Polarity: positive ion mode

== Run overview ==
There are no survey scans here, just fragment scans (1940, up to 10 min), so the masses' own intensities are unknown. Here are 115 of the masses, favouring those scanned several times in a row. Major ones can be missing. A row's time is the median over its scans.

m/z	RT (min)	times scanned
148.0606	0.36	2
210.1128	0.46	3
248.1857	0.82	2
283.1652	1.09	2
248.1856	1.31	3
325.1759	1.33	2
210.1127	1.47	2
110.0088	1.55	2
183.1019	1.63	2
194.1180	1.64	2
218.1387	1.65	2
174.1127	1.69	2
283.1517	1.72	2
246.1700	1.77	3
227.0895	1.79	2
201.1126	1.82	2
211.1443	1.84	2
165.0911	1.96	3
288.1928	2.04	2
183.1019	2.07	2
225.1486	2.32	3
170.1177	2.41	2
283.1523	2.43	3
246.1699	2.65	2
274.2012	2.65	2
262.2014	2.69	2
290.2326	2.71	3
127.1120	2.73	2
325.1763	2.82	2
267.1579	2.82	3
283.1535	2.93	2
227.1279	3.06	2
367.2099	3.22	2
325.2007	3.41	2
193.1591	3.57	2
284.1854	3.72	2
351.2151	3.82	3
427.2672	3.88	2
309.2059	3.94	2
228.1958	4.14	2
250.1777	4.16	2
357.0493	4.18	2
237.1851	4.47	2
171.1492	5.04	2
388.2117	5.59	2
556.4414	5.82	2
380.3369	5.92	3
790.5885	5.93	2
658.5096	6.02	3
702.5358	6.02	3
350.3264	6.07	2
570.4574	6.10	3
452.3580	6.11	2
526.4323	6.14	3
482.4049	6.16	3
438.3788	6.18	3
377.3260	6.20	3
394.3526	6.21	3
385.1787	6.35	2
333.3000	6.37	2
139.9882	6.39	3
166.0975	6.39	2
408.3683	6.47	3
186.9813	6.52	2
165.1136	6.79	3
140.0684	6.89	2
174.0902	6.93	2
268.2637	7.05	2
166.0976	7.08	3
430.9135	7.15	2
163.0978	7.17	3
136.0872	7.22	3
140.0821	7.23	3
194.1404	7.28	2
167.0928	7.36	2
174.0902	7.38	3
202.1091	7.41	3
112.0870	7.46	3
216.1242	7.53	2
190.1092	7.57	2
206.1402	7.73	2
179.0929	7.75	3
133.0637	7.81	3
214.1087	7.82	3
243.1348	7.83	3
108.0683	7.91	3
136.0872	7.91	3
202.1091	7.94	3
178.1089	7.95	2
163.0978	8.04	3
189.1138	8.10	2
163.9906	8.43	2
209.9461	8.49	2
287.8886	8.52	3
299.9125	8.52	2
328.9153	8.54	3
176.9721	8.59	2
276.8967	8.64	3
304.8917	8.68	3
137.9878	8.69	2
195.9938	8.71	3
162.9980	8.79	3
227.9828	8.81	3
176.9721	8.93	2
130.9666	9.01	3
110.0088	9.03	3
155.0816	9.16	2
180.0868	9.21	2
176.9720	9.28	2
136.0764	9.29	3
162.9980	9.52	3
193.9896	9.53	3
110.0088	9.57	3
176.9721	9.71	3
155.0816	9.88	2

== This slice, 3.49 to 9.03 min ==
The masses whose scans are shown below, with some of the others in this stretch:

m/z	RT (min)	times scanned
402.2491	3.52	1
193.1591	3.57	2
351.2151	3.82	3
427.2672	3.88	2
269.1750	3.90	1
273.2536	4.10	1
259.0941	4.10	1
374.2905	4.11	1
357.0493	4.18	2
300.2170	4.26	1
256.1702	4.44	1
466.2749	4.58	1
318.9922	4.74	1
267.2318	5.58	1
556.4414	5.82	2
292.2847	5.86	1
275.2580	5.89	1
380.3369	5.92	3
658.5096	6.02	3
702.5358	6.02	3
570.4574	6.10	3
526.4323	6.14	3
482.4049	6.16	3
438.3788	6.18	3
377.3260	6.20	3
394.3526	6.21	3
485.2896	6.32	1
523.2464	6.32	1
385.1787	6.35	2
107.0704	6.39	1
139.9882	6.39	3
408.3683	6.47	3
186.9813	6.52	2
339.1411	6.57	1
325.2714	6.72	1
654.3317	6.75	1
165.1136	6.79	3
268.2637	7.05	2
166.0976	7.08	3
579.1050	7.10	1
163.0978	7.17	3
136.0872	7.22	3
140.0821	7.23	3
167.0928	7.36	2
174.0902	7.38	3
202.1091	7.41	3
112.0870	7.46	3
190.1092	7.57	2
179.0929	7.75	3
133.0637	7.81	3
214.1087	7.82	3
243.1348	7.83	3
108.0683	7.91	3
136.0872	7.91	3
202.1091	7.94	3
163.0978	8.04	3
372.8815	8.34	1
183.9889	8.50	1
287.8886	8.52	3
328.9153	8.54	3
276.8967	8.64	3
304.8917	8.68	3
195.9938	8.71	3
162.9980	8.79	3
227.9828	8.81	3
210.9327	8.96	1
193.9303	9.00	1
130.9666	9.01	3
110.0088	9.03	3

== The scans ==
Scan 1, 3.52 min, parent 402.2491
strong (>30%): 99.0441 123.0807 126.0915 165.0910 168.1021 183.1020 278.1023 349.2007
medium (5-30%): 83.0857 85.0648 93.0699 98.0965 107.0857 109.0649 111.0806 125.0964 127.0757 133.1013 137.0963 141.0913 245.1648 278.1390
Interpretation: Ion formula probably C20H36NO7+. Estimated probability 0.63.
Annotated peaks: 83.0857: C6H11+; 85.0648: C5H9O+; 93.0699: C7H9+; 99.0441: C5H7O2+; 107.0857: C8H11+; 109.0649: C7H9O+; 111.0806: C7H11O+; 123.0807: C8H11O+; 125.0964: C8H13O+; 127.0757: C7H11O2+; 133.1013: C10H13+; 137.0963: C9H13O+; 141.0913: C8H13O2+; 165.0910: C10H13O2+; 168.1021: C9H14NO2+; 183.1020: C10H15O3+; 349.2007: C20H29O5+ (2 H2O + NH3 lost)

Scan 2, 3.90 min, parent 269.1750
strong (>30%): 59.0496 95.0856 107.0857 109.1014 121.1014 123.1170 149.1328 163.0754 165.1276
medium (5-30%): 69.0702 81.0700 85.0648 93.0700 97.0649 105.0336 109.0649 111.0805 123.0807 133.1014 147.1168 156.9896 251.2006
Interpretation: Likely formula C15H24O4 ([M+H]+, ion C15H25O4+). Estimated probability 0.93.
Annotated peaks: 59.0496: C3H7O+; 69.0702: C5H9+; 81.0700: C6H9+ (C9H16O4 lost); 85.0648: C5H9O+ (C10H16O3 lost); 93.0700: C7H9+ (C8H16O4 lost); 95.0856: C7H11+ (C8H14O4 lost); 97.0649: C6H9O+ (C9H16O3 lost); 105.0336: C7H5O+; 107.0857: C8H11+ (C7H14O4 lost); 109.0649: C7H9O+ (C8H16O3 lost); 109.1014: C8H13+ (C7H12O4 lost); 111.0805: C7H11O+ (C8H14O3 lost); 121.1014: C9H13+ (C6H12O4 lost); 123.0807: C8H11O+ (C7H14O3 lost); 123.1170: C9H15+ (C6H10O4 lost); 133.1014: C10H13+ (C5H12O4 lost); 147.1168: C11H15+ (C4H10O4 lost); 149.1328: C11H17+ (C4H8O4 lost); 165.1276: C11H17O+ (C4H8O3 lost)

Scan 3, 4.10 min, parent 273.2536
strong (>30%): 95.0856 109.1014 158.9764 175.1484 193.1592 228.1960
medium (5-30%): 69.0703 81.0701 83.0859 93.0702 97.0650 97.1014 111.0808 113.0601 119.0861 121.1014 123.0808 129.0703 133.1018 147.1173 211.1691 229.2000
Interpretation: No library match. No formula scored well. Precursor loses C2H7N to 228.1960. By mass alone: 109.1014 C8H13+, 97.1014 C7H13+, 95.0856 C7H11+, 83.0859 C6H11+, 81.0701 C6H9+, 69.0703 C5H9+.

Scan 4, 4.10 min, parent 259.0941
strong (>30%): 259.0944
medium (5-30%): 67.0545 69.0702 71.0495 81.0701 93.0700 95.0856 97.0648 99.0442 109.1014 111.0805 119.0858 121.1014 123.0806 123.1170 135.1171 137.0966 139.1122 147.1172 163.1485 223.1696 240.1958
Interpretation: Likely formula C13H16O4 ([M+Na]+, ion C13H16NaO4+). Estimated probability 0.88. Class: Benzene and substituted derivatives. This ion alone may not settle the call.
Annotated peaks: 67.0545: C5H7+ (C8H9NaO4 lost); 69.0702: C5H9+ (C8H7NaO4 lost); 71.0495: C4H7O+ (C9H9NaO3 lost); 81.0701: C6H9+ (C7H7NaO4 lost); 93.0700: C7H9+ (C6H7NaO4 lost); 95.0856: C7H11+ (C6H5NaO4 lost); 97.0648: C6H9O+ (C7H7NaO3 lost); 99.0442: C5H7O2+ (C8H9NaO2 lost); 109.1014: C8H13+ (C5H3NaO4 lost); 111.0805: C7H11O+ (C6H5NaO3 lost); 119.0858: C9H11+ (C4H5NaO4 lost); 121.1014: C9H13+ (C4H3NaO4 lost); 123.0806: C8H11O+ (C5H5NaO3 lost); 123.1170: C9H15+ (C4HNaO4 lost); 135.1171: C10H15+ (C3HNaO4 lost); 137.0966: C9H13O+ (C4H3NaO3 lost); 139.1122: C9H15O+ (C4HNaO3 lost); 147.1172: C11H15+ (C2HNaO4 lost); 259.0944: C13H16NaO4+ precursor

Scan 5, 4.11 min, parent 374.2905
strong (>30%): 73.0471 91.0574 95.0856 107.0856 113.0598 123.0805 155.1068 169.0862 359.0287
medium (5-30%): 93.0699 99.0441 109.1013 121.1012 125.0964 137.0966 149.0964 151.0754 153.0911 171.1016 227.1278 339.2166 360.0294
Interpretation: Ion formula probably C20H40NO5+. A better scan would help confirm this. Estimated probability 0.80.
Annotated peaks: 93.0699: C7H9+; 95.0856: C7H11+; 99.0441: C5H7O2+; 107.0856: C8H11+; 109.1013: C8H13+; 113.0598: C6H9O2+; 121.1012: C9H13+; 123.0805: C8H11O+; 125.0964: C8H13O+; 137.0966: C9H13O+; 149.0964: C10H13O+; 151.0754: C9H11O2+; 153.0911: C9H13O2+; 155.1068: C9H15O2+; 169.0862: C9H13O3+; 171.1016: C9H15O3+

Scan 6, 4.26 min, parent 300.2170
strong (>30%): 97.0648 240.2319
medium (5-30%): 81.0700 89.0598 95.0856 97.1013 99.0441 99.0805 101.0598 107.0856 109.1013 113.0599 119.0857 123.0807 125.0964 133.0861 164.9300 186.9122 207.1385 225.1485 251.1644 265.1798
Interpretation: Ion formula probably C16H30NO4+. Estimated probability 0.86.
Annotated peaks: 81.0700: C6H9+; 95.0856: C7H11+; 97.0648: C6H9O+; 97.1013: C7H13+; 99.0441: C5H7O2+; 99.0805: C6H11O+; 101.0598: C5H9O2+ (C11H21NO2 lost); 107.0856: C8H11+ (C8H19NO4 lost); 109.1013: C8H13+ (C8H17NO4 lost); 113.0599: C6H9O2+ (C10H21NO2 lost); 119.0857: C9H11+; 123.0807: C8H11O+ (C8H19NO3 lost); 125.0964: C8H13O+ (C8H17NO3 lost); 207.1385: C13H19O2+; 225.1485: C13H21O3+ (C3H9NO lost); 251.1644: C15H23O3+; 265.1798: C16H25O3+ (H2O + NH3 lost)

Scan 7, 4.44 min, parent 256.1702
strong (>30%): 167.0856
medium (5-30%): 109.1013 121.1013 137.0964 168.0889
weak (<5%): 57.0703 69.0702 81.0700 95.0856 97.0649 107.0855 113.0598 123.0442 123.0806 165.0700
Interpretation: Ion formula C17H22NO+; adduct and structure open. Estimated probability 0.90. Class: Benzene and substituted derivatives. A better scan would help confirm this.
Annotated peaks: 109.1013: C8H13+ (C9H9NO lost); 121.1013: C9H13+ (C8H9NO lost); 137.0964: C9H13O+ (C8H9N lost); 167.0856: C13H11+ (C4H11NO lost)

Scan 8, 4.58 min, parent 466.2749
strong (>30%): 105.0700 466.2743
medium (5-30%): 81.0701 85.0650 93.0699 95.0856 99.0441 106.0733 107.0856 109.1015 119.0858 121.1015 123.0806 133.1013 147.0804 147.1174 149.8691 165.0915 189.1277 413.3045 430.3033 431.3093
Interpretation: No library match. Candidate ion formulas, none certain: C32H36NO2+ 0.48. By mass alone: 165.0915 C10H13O2+, 147.1174 C11H15+, 133.1013 C10H13+, 123.0806 C8H11O+, 121.1015 C9H13+, 119.0858 C9H11+, 109.1015 C8H13+, 107.0856 C8H11+, 105.0700 C8H9+, 99.0441 C5H7O2+, 95.0856 C7H11+, 93.0699 C7H9+, 85.0650 C5H9O+, 81.0701 C6H9+.

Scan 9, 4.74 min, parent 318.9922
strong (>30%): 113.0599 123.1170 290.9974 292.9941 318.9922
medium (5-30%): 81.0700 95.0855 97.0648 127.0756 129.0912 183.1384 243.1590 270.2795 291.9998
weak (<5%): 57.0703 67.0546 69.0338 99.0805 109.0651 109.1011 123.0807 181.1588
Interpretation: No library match. No formula scored well. Precursor loses CO to 290.9974. By mass alone: 113.0599 C6H9O2+, 97.0648 C6H9O+, 95.0855 C7H11+, 81.0700 C6H9+, 67.0546 C5H7+.

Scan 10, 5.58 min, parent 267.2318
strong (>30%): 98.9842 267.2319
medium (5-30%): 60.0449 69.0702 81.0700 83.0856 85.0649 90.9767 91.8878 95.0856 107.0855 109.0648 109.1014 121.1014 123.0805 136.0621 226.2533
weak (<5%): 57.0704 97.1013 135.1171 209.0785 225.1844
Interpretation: Likely formula C17H30O2 ([M+H]+, ion C17H31O2+). Estimated probability 0.76.
Annotated peaks: 57.0704: C4H9+; 69.0702: C5H9+ (C12H22O2 lost); 81.0700: C6H9+ (C11H22O2 lost); 83.0856: C6H11+ (C11H20O2 lost); 85.0649: C5H9O+ (C12H22O lost); 95.0856: C7H11+ (C10H20O2 lost); 97.1013: C7H13+ (C10H18O2 lost); 107.0855: C8H11+ (C9H20O2 lost); 109.0648: C7H9O+ (C10H22O lost); 109.1014: C8H13+ (C9H18O2 lost); 121.1014: C9H13+ (C8H18O2 lost); 123.0805: C8H11O+ (C9H20O lost); 135.1171: C10H15+ (C7H16O2 lost); 225.1844: C14H25O2+ (C3H6 lost); 267.2319: C17H31O2+ precursor

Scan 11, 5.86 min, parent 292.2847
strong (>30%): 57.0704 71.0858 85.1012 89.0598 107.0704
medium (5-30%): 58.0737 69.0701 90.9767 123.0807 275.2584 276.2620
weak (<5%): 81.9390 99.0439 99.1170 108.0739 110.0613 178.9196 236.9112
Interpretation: [M+NH4]+ of C16H34O3; probably 2-(2-dodecoxyethoxy)ethanol, CCCCCCCCCCCCOCCOCCO or a near isomer. Estimated probability 0.74. Class: Organooxygen compounds.
Annotated peaks: 57.0704: C4H9+; 69.0701: C5H9+; 71.0858: C5H11+; 85.1012: C6H13+; 107.0704: C4H11O3+ (C12H27N lost); 275.2584: C16H35O3+ (NH3 lost)

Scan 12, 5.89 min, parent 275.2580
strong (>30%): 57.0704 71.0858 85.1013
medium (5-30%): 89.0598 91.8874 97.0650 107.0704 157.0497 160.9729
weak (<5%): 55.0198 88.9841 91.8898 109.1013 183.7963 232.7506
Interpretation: Elutes with scan 11, and the two masses fit one molecule, C16H34O3, as [M+NH4]+ there and [M+H]+ here. [M+H]+ of C16H34O3; probably 2-(2-dodecoxyethoxy)ethanol, CCCCCCCCCCCCOCCOCCO or a near isomer. Estimated probability 0.74. Class: Organooxygen compounds.
Annotated peaks: 57.0704: C4H9+; 71.0858: C5H11+; 85.1013: C6H13+ (C10H22O3 lost); 97.0650: C6H9O+; 107.0704: C4H11O3+ (C12H24 lost); 109.1013: C8H13+

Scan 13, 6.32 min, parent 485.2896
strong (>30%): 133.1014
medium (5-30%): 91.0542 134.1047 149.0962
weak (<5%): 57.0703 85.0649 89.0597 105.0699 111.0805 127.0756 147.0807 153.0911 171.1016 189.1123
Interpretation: [M+H]+ of C29H40O6; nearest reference CCCc1ccc(C2OC(C(O)CO)C3OC(c4ccc(CCC)cc4)OC(CCC)C3O2)cc1, or a close isomer. Compound class: Benzenoids > Benzene and substituted derivatives.
Annotated peaks: 91.0542: C7H7+; 105.0699: C8H9+; 111.0805: C7H11O+; 133.1014: C10H13+; 147.0807: C10H11O+; 149.0962: C10H13O+; 153.0911: C9H13O2+

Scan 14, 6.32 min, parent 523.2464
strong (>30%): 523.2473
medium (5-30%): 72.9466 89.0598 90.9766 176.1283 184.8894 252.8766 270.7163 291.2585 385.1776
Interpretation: Elutes with scan 13, and the two masses fit one molecule, C29H40O6, as [M+H]+ there and [M+K]+ here. That would make the ion C29H40KO6+.

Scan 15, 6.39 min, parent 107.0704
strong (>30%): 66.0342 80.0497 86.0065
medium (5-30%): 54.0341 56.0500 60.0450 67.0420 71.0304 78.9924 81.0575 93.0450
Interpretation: Ion formula probably C4H11O3+. A better scan would help confirm this. Some main peaks are unassigned, so the spectrum may be mixed.

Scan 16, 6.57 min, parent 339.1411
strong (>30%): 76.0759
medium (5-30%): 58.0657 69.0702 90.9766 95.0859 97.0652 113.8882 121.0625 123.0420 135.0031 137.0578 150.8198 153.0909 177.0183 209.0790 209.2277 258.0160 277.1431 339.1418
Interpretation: Ion formula probably C15H24NaO7+. This ion alone may not settle the call. Some main peaks are unassigned, so the spectrum may be mixed.

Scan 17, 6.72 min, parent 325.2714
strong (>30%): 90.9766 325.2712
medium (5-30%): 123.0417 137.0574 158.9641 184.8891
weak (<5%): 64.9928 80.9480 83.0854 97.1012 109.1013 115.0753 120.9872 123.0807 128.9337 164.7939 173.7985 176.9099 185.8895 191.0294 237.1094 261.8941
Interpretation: Ion formula probably C18H38NaO3+. This ion alone may not settle the call.

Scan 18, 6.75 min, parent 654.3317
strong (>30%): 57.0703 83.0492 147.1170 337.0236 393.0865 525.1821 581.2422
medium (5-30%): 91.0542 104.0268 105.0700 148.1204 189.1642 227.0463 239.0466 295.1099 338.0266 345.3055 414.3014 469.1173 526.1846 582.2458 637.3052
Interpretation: Likely formula C33H50O8P2 ([M+NH4]+, ion C33H54NO8P2+). Estimated probability 0.76.
Annotated peaks: 57.0703: C4H9+; 83.0492: C5H7O+; 91.0542: C7H7+; 105.0700: C8H9+; 147.1170: C11H15+; 189.1642: C14H21+; 227.0463: C10H12O4P+; 239.0466: C11H12O4P+; 295.1099: C15H20O4P+; 337.0236: C11H15O8P2+; 393.0865: C15H23O8P2+; 414.3014: C26H40NO3+; 469.1173: C21H27O8P2+ (C12H27N lost); 525.1821: C25H35O8P2+ (C8H19N lost); 581.2422: C29H43O8P2+ (C4H11N lost); 637.3052: C33H51O8P2+ (NH3 lost)
Chance of each structure for C33H50O8P2 [M+NH4]+: CC(C)(C)c1ccc(OP2(=O)OCC3(CO2)COP(=O)(Oc2ccc(C(C)(C)C)cc2C(C)(C)C)OC3)c(C(C)(C)C)c1 (39%); none of these (61%)

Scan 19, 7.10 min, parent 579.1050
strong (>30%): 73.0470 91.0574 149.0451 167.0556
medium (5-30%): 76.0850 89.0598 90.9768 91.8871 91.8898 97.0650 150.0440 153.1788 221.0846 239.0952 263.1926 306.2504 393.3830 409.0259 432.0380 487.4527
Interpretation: Likely siloxane background ion. Estimated probability 0.95.

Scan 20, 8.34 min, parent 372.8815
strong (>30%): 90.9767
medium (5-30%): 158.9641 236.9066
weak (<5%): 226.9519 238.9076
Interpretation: Likely inorganic or metal-containing ion. Estimated probability 0.80.

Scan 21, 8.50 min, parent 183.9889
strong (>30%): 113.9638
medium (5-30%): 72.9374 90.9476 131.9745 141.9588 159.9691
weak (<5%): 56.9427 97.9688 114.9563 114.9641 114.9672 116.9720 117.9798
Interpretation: Likely inorganic or metal-containing ion. Estimated probability 0.80.

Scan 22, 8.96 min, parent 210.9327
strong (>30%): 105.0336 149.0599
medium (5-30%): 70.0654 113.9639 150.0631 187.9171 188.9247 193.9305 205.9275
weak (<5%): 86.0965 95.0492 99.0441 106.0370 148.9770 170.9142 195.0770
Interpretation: Likely inorganic or metal-containing ion. Estimated probability 0.80.

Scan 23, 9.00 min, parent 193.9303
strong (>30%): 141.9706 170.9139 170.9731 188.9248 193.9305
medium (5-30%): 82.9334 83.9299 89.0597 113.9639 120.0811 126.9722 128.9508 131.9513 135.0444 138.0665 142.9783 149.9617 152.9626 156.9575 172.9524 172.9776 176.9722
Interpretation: Likely inorganic or metal-containing ion. Estimated probability 0.80.

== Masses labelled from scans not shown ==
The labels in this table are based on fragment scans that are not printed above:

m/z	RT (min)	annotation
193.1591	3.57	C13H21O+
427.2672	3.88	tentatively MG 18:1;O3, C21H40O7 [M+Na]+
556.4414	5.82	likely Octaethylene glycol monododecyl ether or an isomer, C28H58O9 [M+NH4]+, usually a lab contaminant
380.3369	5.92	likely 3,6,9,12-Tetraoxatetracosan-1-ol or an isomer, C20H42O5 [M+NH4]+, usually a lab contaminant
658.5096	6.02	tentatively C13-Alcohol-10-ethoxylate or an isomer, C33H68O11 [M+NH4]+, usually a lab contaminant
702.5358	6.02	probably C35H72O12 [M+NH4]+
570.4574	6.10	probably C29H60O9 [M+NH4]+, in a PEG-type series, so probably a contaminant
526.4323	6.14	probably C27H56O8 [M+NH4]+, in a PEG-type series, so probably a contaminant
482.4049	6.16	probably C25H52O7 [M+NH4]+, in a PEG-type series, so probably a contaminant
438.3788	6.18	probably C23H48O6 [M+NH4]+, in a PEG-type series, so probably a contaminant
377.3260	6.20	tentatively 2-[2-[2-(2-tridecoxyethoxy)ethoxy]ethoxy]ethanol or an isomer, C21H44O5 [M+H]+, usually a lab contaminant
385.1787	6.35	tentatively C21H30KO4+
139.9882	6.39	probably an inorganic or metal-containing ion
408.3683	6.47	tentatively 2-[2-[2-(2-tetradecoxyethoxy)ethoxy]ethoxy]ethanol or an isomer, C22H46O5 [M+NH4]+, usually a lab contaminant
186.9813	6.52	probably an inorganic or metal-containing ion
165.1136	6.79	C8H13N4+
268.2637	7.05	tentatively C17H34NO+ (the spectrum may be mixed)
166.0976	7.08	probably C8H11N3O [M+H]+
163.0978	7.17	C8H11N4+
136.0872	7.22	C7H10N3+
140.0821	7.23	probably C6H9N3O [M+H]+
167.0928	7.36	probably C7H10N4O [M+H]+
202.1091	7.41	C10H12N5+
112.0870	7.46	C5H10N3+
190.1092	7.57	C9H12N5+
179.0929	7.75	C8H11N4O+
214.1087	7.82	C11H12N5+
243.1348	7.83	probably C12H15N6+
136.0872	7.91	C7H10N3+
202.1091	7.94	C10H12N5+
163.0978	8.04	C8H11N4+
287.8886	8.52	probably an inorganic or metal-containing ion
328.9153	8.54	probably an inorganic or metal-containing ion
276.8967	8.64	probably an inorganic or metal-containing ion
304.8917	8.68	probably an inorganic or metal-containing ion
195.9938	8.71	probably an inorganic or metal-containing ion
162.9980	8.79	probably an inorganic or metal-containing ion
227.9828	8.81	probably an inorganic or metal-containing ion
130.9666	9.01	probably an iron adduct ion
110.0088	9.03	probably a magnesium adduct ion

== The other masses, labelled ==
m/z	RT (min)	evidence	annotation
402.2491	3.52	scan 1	tentatively C20H36NO7+
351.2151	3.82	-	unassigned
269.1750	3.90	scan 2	probably C15H24O4 [M+H]+
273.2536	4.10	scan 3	unassigned
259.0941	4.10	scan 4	probably C13H16O4 [M+Na]+
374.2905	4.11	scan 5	tentatively C20H40NO5+
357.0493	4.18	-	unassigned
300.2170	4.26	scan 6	tentatively C16H30NO4+
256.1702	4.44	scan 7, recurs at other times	probably C17H22NO+ (perhaps background, or a peak's tail)
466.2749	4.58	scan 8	unassigned
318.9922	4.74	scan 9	unassigned
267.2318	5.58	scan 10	probably C17H30O2 [M+H]+
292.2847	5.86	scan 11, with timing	probably [M+NH4]+ of the molecule that gives 275.2580 (likely 2-(2-dodecoxyethoxy)ethanol or an isomer), usually a lab contaminant
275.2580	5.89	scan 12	likely 2-(2-dodecoxyethoxy)ethanol or an isomer, C16H34O3 [M+H]+, usually a lab contaminant
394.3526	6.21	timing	probably [M+NH4]+ of the molecule that gives 377.3260 (C21H44O5), usually a lab contaminant
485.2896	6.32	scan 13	tentatively CCCc1ccc(C2OC(C(O)CO)C3OC(c4ccc(CCC)cc4)OC(CCC)C3O2)cc1 or an isomer, C29H40O6 [M+H]+
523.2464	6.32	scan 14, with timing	probably [M+K]+ of the molecule that gives 485.2896 (C29H40O6)
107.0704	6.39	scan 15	tentatively C4H11O3+ (the spectrum may be mixed)
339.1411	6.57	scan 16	tentatively C15H24NaO7+ (the spectrum may be mixed)
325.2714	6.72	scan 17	tentatively C18H38NaO3+
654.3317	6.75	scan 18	probably C33H50O8P2 [M+NH4]+
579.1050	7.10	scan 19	probably a siloxane background ion
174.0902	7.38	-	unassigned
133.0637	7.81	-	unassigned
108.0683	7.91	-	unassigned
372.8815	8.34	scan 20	probably an inorganic or metal-containing ion
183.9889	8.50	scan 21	probably an inorganic or metal-containing ion
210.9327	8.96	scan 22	probably an inorganic or metal-containing ion
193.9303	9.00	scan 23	probably an inorganic or metal-containing ion

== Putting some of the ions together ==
- At 5.89 min, 2 masses probably come from one molecule, likely 2-(2-dodecoxyethoxy)ethanol or an isomer (C16H34O3), usually a lab contaminant: 275.2580 [M+H]+ and 292.2847 [M+NH4]+.
- At 6.20 min, 2 masses probably come from one molecule, tentatively 2-[2-[2-(2-tridecoxyethoxy)ethoxy]ethoxy]ethanol or an isomer (C21H44O5), usually a lab contaminant: 377.3260 [M+H]+ and 394.3526 [M+NH4]+.
- At 6.32 min, 2 masses probably come from one molecule, tentatively CCCc1ccc(C2OC(C(O)CO)C3OC(c4ccc(CCC)cc4)OC(CCC)C3O2)cc1 or an isomer (C29H40O6): 485.2896 [M+H]+ and 523.2464 [M+K]+.